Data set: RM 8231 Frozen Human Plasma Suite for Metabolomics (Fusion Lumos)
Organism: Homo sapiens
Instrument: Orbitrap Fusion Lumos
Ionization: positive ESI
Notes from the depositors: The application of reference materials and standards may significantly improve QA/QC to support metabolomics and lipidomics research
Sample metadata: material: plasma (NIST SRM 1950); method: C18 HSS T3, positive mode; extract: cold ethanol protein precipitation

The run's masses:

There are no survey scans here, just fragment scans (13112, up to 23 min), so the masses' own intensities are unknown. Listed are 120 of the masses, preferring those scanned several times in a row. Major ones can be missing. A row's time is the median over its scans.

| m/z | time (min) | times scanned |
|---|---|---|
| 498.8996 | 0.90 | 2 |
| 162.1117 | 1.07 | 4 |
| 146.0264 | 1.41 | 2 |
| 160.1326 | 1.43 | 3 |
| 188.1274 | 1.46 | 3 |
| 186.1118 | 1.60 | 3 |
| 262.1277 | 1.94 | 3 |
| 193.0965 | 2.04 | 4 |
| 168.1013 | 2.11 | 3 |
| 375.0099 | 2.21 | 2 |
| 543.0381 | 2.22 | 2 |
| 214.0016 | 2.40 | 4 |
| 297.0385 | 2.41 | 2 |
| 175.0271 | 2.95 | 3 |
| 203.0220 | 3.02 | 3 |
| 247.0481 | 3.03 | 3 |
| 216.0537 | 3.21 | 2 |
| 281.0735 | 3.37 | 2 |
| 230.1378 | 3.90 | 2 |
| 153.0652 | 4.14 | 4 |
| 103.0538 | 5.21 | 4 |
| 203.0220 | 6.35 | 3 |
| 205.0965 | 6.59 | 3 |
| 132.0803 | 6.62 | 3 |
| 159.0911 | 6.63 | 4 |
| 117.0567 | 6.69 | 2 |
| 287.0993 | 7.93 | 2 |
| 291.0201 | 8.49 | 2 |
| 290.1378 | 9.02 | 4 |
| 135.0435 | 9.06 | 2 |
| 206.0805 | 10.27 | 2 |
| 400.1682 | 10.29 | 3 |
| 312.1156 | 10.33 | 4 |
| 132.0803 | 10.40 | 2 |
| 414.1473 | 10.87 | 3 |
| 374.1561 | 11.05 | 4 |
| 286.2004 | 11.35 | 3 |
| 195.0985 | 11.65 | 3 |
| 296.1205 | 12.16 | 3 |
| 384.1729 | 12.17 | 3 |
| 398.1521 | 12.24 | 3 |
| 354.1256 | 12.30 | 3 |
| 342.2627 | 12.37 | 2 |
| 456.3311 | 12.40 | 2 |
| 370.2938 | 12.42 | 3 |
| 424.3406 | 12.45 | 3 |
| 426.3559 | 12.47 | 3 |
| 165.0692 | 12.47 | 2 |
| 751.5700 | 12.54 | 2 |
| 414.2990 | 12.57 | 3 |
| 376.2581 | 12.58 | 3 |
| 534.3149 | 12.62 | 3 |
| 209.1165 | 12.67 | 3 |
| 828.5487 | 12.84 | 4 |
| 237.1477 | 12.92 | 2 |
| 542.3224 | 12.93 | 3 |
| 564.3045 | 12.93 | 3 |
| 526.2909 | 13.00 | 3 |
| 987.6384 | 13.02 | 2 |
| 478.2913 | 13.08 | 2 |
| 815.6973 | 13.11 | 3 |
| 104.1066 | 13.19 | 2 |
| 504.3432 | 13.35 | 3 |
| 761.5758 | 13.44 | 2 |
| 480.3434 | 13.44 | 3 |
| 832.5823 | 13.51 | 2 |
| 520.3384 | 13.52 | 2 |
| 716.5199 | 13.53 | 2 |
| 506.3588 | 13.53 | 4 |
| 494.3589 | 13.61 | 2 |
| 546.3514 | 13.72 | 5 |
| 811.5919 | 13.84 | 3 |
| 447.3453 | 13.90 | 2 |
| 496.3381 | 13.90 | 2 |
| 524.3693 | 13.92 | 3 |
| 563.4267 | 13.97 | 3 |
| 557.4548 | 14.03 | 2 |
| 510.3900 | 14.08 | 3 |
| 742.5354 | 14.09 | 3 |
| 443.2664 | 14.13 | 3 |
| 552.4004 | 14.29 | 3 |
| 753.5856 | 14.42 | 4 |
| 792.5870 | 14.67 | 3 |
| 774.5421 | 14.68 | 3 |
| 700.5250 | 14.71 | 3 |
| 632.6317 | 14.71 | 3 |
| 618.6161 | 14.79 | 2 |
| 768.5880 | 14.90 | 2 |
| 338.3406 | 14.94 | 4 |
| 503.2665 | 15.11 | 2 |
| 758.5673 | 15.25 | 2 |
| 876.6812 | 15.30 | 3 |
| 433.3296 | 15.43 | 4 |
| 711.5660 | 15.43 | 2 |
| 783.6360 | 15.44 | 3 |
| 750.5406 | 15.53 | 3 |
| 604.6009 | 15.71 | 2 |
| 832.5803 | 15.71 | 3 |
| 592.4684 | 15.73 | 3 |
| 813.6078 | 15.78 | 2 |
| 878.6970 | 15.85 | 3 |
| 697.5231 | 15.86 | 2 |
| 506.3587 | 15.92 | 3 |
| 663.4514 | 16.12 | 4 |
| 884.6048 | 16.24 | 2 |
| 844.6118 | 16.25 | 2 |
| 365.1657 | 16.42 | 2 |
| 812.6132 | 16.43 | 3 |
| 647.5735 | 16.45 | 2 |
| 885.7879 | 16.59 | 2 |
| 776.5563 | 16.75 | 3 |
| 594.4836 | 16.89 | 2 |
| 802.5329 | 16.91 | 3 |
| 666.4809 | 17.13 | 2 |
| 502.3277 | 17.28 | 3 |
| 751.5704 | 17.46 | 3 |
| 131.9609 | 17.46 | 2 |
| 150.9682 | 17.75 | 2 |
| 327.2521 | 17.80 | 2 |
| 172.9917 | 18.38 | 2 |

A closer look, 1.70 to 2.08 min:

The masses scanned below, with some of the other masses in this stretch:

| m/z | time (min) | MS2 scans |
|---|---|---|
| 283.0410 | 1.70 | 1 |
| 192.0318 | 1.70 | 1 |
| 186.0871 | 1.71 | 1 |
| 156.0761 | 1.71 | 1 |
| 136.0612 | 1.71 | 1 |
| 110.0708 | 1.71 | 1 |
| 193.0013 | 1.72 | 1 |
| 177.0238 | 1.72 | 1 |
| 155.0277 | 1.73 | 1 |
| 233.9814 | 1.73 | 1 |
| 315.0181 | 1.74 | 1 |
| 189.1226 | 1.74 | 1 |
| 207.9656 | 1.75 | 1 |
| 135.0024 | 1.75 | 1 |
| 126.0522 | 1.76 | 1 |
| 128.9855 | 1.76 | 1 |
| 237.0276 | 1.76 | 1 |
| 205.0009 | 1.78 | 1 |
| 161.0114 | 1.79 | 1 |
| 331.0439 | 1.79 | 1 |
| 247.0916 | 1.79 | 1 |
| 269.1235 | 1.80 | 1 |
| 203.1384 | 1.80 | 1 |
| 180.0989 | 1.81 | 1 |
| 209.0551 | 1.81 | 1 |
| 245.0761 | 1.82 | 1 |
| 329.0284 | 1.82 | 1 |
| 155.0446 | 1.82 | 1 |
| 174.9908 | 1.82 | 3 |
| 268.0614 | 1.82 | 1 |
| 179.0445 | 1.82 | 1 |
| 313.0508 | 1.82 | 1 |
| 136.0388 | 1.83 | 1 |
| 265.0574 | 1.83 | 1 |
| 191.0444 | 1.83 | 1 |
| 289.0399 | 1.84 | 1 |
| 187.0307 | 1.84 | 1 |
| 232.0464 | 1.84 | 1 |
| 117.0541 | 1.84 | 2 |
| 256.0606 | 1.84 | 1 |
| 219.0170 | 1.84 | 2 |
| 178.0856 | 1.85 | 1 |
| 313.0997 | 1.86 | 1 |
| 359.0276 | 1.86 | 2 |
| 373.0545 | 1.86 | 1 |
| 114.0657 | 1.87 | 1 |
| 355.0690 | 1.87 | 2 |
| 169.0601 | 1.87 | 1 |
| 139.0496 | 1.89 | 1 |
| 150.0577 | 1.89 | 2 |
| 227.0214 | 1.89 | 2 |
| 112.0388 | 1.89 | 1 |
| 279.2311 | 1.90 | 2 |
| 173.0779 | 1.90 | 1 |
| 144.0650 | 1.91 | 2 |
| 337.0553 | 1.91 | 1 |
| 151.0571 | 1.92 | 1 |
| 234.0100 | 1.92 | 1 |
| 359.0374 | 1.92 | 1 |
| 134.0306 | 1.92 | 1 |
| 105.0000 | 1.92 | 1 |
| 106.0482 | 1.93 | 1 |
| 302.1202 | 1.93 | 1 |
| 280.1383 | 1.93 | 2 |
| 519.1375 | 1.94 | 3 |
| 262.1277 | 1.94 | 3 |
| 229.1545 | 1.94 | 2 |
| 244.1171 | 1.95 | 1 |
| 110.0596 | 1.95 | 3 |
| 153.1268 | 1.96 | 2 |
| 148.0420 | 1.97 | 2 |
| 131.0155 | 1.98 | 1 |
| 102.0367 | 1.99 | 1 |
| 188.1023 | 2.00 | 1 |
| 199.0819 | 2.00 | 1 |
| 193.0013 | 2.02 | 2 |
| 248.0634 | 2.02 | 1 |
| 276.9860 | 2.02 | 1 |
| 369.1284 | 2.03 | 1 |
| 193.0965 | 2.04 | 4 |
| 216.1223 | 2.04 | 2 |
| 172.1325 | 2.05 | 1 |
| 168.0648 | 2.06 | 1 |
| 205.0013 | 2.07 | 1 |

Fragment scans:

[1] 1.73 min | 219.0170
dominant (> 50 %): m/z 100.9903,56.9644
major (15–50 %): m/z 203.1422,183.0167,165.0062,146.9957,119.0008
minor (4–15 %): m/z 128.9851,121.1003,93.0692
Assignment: Precursor loses C6H10O5 to 56.9644.

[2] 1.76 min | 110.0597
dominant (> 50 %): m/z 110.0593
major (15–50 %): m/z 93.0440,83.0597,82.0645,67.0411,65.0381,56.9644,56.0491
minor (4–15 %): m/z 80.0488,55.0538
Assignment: Likely formula C6H7NO ([M+H]+, ion C6H8NO+).
Peaks: 55.0538: C4H7+ (loss of C2HNO); 56.0491: C3H6N+ (loss of C3H2O); 65.0381: C5H5+ (loss of CH3NO); 80.0488: C5H6N+ (loss of CH2O); 82.0645: C5H8N+ (loss of CO); 110.0593: C6H8NO+ precursor

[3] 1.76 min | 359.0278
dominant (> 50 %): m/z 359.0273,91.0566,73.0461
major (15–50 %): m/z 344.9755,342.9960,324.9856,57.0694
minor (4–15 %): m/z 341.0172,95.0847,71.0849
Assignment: Small ions: 95.0847 C7H11+, 71.0849 C5H11+, 57.0694 C4H9+.

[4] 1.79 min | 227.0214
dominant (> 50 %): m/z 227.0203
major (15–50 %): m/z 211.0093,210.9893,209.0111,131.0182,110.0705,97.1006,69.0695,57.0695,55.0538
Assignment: Precursor loses H2O to 209.0111. Small ions: 69.0695 C5H9+, 57.0695 C4H9+, 55.0538 C4H7+.

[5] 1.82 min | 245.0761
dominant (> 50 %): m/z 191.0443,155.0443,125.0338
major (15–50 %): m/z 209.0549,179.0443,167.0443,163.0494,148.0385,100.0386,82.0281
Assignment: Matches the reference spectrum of Pseudouridine. Formula C9H12N2O6, ion [M+H]+, structure O=c1[nH]cc(C2OC(CO)C(O)C2O)c(=O)[nH]1. Compound class: Nucleosides, nucleotides, and analogues / Nucleoside and nucleotide analogues.
Peaks: 82.0281: C4H4NO+; 125.0338: C5H5N2O2+; 148.0385: C8H6NO2+; 155.0443: C6H7N2O3+ (loss of C3H6O3); 163.0494: C8H7N2O2+; 167.0443: C7H7N2O3+ (loss of C2H6O3); 179.0443: C8H7N2O3+; 191.0443: C9H7N2O3+ (loss of 3 H2O)

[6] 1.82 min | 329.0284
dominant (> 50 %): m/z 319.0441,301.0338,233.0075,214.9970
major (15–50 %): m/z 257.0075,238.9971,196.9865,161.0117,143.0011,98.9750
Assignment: Reads as metal adduct ion.

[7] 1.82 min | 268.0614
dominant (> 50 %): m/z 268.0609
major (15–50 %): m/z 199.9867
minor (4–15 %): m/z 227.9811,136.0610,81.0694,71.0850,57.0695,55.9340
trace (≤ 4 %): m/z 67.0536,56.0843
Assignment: Small ions: 136.0610 C5H6N5+, 81.0694 C6H9+, 71.0850 C5H11+, 67.0536 C5H7+, 57.0695 C4H9+.

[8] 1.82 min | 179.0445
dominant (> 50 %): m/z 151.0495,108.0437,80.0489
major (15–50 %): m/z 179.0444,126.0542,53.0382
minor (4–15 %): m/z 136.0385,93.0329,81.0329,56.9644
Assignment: Ion formula probably C8H7N2O3+.
Structure candidates for C8H8N2O4 [M+H-H2O]+, most likely first: 4-(2,4-dioxo-1H-pyrimidin-5-yl)but-3-enoic acid, O=C(O)CC=Cc1c[nH]c(=O)[nH]c1=O, p=0.10; something else, p=0.90
Peaks: 53.0382: C4H5+; 80.0489: C5H6N+ (loss of C3HNO3); 81.0329: C5H5O+ (loss of C3H2N2O2); 93.0329: C6H5O+ (loss of C2H2N2O2); 108.0437: C6H6NO+ (loss of C2HNO2); 136.0385: C7H6NO2+ (loss of HNCO); 151.0495: C7H7N2O2+ (loss of CO); 179.0444: C8H7N2O3+ precursor

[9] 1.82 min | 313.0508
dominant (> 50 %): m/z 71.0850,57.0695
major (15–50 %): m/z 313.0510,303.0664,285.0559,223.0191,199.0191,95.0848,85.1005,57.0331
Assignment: Ion formula probably C12H14ClN4O2S+. The call may need more than this one scan.
Structure candidates for C12H13ClN4O2S [M+H]+, most likely first: Cc1cc(C)nc(NS(=O)(=O)c2ccc(N)c(Cl)c2)n1, p=0.39; Cc1cc(C)nc(NS(=O)(=O)c2ccc(N)cc2Cl)n1, p=0.03; something else, p=0.58
Peaks: 57.0331: C3H5O+; 57.0695: C4H9+; 71.0850: C5H11+; 95.0848: C7H11+; 285.0559: C11H14ClN4OS+ (loss of CO); 313.0510: C12H14ClN4O2S+ precursor

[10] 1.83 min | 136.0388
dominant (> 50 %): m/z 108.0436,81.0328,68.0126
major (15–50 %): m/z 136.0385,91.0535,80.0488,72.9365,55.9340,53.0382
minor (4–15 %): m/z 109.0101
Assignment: Ion formula probably C7H6NO2+.
Peaks: 53.0382: C4H5+ (loss of C3HNO2); 68.0126: C3H2NO+ (loss of C4H4O); 80.0488: C5H6N+ (loss of C2O2); 81.0328: C5H5O+ (loss of C2HNO); 108.0436: C6H6NO+ (loss of CO); 136.0385: C7H6NO2+ precursor

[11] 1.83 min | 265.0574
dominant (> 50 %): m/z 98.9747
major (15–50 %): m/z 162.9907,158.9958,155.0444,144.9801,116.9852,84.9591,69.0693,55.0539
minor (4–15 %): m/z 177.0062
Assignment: Small ions: 155.0444 C6H7N2O3+, 69.0693 C5H9+, 55.0539 C4H7+.

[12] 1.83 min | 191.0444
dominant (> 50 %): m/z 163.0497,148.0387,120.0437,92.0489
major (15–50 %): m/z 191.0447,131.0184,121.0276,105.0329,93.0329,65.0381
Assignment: Ion formula probably C9H7N2O3+.
Peaks: 65.0381: C5H5+; 92.0489: C6H6N+ (loss of C3HNO3); 93.0329: C6H5O+ (loss of C3H2N2O2); 105.0329: C7H5O+ (loss of C2H2N2O2); 120.0437: C7H6NO+ (loss of C2HNO2); 121.0276: C7H5O2+ (loss of C2H2N2O); 148.0387: C8H6NO2+ (loss of HNCO); 163.0497: C8H7N2O2+ (loss of CO); 191.0447: C9H7N2O3+ precursor

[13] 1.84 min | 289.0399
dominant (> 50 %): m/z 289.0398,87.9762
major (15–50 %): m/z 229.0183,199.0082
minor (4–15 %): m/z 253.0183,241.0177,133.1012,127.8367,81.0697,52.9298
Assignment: Appears at about the same time as scan 5, and the two masses fit one molecule, C9H12N2O6, as [M+H]+ there and [M+2Na-H]+ here. From this scan alone: Precursor loses 2 H2O to 253.0183, C2H4O2 to 229.0183. Small ions: 81.0697 C6H9+.

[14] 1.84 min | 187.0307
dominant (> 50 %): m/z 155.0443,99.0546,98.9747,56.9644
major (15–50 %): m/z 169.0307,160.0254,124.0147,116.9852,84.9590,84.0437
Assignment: No confident match or formula.

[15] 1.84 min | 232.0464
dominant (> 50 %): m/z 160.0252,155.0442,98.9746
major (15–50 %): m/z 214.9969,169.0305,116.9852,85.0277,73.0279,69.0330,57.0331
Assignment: Small ions: 155.0442 C6H7N2O3+, 85.0277 C4H5O2+, 73.0279 C3H5O2+, 69.0330 C4H5O+, 57.0331 C3H5O+.

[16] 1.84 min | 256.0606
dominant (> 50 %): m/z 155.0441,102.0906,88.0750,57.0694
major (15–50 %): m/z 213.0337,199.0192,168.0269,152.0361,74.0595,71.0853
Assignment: Small ions: 102.0906 C5H12NO+, 88.0750 C4H10NO+, 74.0595 C3H8NO+.

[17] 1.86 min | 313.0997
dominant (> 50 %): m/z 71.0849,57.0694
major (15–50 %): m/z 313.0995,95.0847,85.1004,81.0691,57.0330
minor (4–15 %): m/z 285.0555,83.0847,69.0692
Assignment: Candidate ion formulas, none certain: C11H18N2NaO7+, score 0.30. Small ions: 95.0847 C7H11+, 85.1004 C6H13+, 83.0847 C6H11+, 81.0691 C6H9+, 71.0849 C5H11+, 69.0692 C5H9+, 57.0694 C4H9+, 57.0330 C3H5O+.

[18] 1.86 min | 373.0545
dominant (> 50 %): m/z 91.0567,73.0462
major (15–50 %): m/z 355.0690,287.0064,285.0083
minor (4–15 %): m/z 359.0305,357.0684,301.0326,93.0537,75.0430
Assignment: Small ions: 93.0537 C3H9O3+, 75.0430 C3H7O2+.

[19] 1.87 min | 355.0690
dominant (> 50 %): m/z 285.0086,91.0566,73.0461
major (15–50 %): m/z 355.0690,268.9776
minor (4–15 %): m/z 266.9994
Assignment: Reads as siloxane background ion.

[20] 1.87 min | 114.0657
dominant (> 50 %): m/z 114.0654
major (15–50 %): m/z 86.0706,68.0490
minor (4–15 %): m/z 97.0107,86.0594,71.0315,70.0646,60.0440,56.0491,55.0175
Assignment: Likely formula C4H7N3O ([M+H]+, ion C4H8N3O+).

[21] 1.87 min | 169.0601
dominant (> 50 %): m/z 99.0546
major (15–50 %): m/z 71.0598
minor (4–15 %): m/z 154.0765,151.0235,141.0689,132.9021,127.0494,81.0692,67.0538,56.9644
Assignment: Ion formula probably C7H9N2O3+.
Peaks: 67.0538: C5H7+; 71.0598: C3H7N2+ (loss of C4H2O3); 81.0692: C6H9+ (loss of CN2O3); 99.0546: C4H7N2O+ (loss of C3H2O2); 127.0494: C5H7N2O2+ (loss of C2H2O)

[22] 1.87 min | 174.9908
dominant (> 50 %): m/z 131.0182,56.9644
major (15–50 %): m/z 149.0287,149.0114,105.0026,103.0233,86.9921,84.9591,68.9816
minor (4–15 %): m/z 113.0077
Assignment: Probably not a sample metabolite as such: calcium adduct ion, CaC4H7O5+. This scan alone may not settle the call.

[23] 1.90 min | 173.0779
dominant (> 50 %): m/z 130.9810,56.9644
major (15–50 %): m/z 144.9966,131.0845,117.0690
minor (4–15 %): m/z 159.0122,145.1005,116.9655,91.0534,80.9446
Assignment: Unassigned.

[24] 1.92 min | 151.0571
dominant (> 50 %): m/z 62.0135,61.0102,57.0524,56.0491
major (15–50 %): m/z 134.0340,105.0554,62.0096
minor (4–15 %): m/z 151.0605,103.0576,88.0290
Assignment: Small ions: 56.0491 C3H6N+.

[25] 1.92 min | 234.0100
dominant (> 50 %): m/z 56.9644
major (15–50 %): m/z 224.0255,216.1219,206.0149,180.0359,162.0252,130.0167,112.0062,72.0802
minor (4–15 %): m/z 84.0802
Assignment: Probably not a sample metabolite as such: calcium adduct ion, CaC6H12NO4S+.

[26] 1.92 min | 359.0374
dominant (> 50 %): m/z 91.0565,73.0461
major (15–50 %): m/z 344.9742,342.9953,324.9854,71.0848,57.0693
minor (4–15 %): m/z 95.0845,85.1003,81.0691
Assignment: Small ions: 95.0845 C7H11+, 85.1003 C6H13+, 81.0691 C6H9+, 71.0848 C5H11+, 57.0693 C4H9+.

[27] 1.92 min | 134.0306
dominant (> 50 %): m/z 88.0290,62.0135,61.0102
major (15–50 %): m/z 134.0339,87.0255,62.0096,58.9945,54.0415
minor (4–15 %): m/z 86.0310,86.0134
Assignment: Not annotated.

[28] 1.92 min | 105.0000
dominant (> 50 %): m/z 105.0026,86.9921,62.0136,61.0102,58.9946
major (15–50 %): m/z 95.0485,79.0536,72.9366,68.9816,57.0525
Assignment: Precursor loses CO2 to 61.0102, CH2O2 to 58.9946.

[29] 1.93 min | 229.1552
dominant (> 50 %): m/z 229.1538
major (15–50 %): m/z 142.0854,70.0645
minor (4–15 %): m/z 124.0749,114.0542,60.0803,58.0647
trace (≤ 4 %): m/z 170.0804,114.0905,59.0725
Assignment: Small ions: 142.0854 C7H12NO2+, 124.0749 C7H10NO+, 114.0542 C5H8NO2+, 70.0645 C4H8N+, 60.0803 C3H10N+, 58.0647 C3H8N+.

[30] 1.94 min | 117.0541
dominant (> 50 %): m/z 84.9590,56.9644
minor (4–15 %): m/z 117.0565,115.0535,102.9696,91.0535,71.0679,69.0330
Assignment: Ion formula probably C5H9O3+. The call may need more than this one scan. Much of the strong signal is not assigned to this ion.

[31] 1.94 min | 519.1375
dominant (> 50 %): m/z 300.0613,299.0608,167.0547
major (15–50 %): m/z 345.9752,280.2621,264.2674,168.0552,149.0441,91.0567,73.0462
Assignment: Unassigned.

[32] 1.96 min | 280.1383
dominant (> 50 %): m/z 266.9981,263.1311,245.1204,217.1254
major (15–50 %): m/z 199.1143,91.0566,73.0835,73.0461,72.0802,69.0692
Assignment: Composition C11H22NO7+; not identified further. This scan alone may not settle the call. Much of the strong signal is not assigned to this ion.

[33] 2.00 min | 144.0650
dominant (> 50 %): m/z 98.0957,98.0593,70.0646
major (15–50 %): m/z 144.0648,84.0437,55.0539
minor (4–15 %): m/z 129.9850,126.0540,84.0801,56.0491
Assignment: Composition C6H10NO3+; not identified further.
Peaks: 55.0539: C4H7+ (loss of C2H3NO3); 56.0491: C3H6N+ (loss of C3H4O3); 70.0646: C4H8N+ (loss of C2H2O3); 84.0437: C4H6NO+ (loss of C2H4O2); 98.0593: C5H8NO+ (loss of CH2O2); 126.0540: C6H8NO2+ (loss of H2O); 144.0648: C6H10NO3+ precursor

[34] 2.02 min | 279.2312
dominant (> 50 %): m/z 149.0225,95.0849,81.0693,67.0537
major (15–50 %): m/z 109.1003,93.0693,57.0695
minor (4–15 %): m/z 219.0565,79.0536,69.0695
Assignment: Composition C18H31O2+; not identified further. Likely class: Fatty Acyls.
Peaks: 57.0695: C4H9+; 67.0537: C5H7+; 69.0695: C5H9+; 79.0536: C6H7+; 81.0693: C6H9+; 93.0693: C7H9+; 95.0849: C7H11+; 109.1003: C8H13+

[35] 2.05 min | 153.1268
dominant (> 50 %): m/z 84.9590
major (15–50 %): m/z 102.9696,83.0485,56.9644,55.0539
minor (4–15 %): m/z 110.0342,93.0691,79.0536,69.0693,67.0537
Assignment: Likely formula C10H16O ([M+H]+, ion C10H17O+). Much of the strong signal is not assigned to this ion.

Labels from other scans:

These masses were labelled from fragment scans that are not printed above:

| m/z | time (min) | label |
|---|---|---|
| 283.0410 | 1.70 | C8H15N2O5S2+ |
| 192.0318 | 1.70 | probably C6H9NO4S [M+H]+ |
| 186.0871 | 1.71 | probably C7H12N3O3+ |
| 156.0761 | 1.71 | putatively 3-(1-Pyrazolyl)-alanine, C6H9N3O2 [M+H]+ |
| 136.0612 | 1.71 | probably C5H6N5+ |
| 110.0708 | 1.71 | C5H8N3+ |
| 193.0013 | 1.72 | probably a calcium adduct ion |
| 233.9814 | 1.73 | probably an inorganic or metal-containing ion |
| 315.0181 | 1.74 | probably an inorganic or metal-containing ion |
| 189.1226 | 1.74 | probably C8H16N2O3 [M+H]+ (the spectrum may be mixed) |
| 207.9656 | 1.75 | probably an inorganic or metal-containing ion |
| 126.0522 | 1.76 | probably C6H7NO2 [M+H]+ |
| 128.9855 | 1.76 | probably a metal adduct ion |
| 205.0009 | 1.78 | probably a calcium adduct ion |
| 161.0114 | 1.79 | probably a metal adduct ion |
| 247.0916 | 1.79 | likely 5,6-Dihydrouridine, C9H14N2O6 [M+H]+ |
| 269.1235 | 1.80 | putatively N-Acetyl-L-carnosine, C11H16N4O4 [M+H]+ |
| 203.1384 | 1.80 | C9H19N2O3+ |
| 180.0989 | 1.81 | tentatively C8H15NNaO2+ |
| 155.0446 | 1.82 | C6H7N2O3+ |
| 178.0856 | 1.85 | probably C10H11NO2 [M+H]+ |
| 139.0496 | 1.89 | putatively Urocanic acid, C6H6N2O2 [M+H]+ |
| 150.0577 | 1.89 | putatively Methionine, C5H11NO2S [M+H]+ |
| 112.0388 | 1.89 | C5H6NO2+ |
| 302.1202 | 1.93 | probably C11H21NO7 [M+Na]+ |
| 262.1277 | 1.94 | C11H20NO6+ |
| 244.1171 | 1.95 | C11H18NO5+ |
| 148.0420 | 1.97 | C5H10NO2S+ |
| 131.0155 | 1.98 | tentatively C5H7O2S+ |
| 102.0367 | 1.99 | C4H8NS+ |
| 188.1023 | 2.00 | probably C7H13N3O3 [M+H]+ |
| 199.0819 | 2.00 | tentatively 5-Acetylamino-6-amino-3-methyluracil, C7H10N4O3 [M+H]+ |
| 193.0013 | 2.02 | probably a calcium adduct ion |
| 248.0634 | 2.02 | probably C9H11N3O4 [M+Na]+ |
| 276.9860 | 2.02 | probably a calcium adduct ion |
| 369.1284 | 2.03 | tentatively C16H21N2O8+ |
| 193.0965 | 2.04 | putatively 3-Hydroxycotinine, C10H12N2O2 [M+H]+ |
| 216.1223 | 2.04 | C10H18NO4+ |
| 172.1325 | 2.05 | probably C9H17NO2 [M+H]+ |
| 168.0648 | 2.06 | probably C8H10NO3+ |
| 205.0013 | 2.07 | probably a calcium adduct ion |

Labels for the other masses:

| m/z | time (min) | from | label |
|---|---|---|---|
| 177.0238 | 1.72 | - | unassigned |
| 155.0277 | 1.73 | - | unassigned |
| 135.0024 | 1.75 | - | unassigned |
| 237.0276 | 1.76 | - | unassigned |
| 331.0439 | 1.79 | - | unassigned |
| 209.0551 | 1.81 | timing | probably [M+H-2H2O]+ of the molecule that gives 245.0761 (putatively Pseudouridine) |
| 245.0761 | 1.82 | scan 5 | putatively Pseudouridine, C9H12N2O6 [M+H]+ |
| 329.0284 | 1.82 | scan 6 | probably a metal adduct ion |
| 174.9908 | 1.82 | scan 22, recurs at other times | probably a calcium adduct ion (perhaps background, or a peak's tail) |
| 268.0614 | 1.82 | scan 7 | unassigned |
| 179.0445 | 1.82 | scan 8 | tentatively C8H7N2O3+ |
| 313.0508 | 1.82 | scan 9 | tentatively C12H14ClN4O2S+ |
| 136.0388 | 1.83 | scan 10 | tentatively C7H6NO2+ |
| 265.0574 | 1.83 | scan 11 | unassigned |
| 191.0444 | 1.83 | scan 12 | tentatively C9H7N2O3+ |
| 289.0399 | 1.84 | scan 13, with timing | probably [M+2Na-H]+ of the molecule that gives 245.0761 (putatively Pseudouridine) |
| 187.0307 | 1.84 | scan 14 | unassigned |
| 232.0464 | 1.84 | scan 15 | unassigned |
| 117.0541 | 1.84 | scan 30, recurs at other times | tentatively C5H9O3+ (the spectrum may be mixed) (perhaps background, or a peak's tail) |
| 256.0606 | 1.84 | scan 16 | unassigned |
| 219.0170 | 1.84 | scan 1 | unassigned |
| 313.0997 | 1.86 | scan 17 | unassigned |
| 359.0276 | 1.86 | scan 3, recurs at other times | unassigned (perhaps background, or a peak's tail) |
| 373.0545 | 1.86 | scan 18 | unassigned |
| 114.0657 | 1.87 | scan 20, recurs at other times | probably C4H7N3O [M+H]+ (perhaps background, or a peak's tail) |
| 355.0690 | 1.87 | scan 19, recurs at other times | probably a siloxane background ion (perhaps background, or a peak's tail) |
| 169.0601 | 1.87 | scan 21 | tentatively C7H9N2O3+ |
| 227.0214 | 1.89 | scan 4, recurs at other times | unassigned (perhaps background, or a peak's tail) |
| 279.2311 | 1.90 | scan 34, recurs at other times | C18H31O2+ (perhaps background, or a peak's tail) |
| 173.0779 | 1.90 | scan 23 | unassigned |
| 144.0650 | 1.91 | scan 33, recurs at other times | C6H10NO3+ (perhaps background, or a peak's tail) |
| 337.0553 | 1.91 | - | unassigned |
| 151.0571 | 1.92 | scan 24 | unassigned |
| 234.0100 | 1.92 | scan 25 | probably a calcium adduct ion |
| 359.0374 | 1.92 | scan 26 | unassigned |
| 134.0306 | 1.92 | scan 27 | unassigned |
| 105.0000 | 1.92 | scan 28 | unassigned |
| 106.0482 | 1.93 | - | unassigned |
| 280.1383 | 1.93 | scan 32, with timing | probably [M+H]+ of the molecule that gives 302.1202 (C11H21NO7) |
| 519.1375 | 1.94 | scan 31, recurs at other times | unassigned (perhaps background, or a peak's tail) |
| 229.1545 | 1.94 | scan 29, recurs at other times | unassigned (perhaps background, or a peak's tail) |
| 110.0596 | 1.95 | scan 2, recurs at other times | probably C6H7NO [M+H]+ (perhaps background, or a peak's tail) |
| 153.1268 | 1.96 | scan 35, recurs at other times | probably C10H16O [M+H]+ (the spectrum may be mixed) (perhaps background, or a peak's tail) |

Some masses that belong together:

- At 1.82 min, 3 masses probably come from one molecule, putatively Pseudouridine (C9H12N2O6): 245.0761 [M+H]+, 209.0551 [M+H-2H2O]+ and 289.0399 [M+2Na-H]+.
- At 1.93 min, 2 masses probably come from one molecule, C11H21NO7: 302.1202 [M+Na]+ and 280.1383 [M+H]+.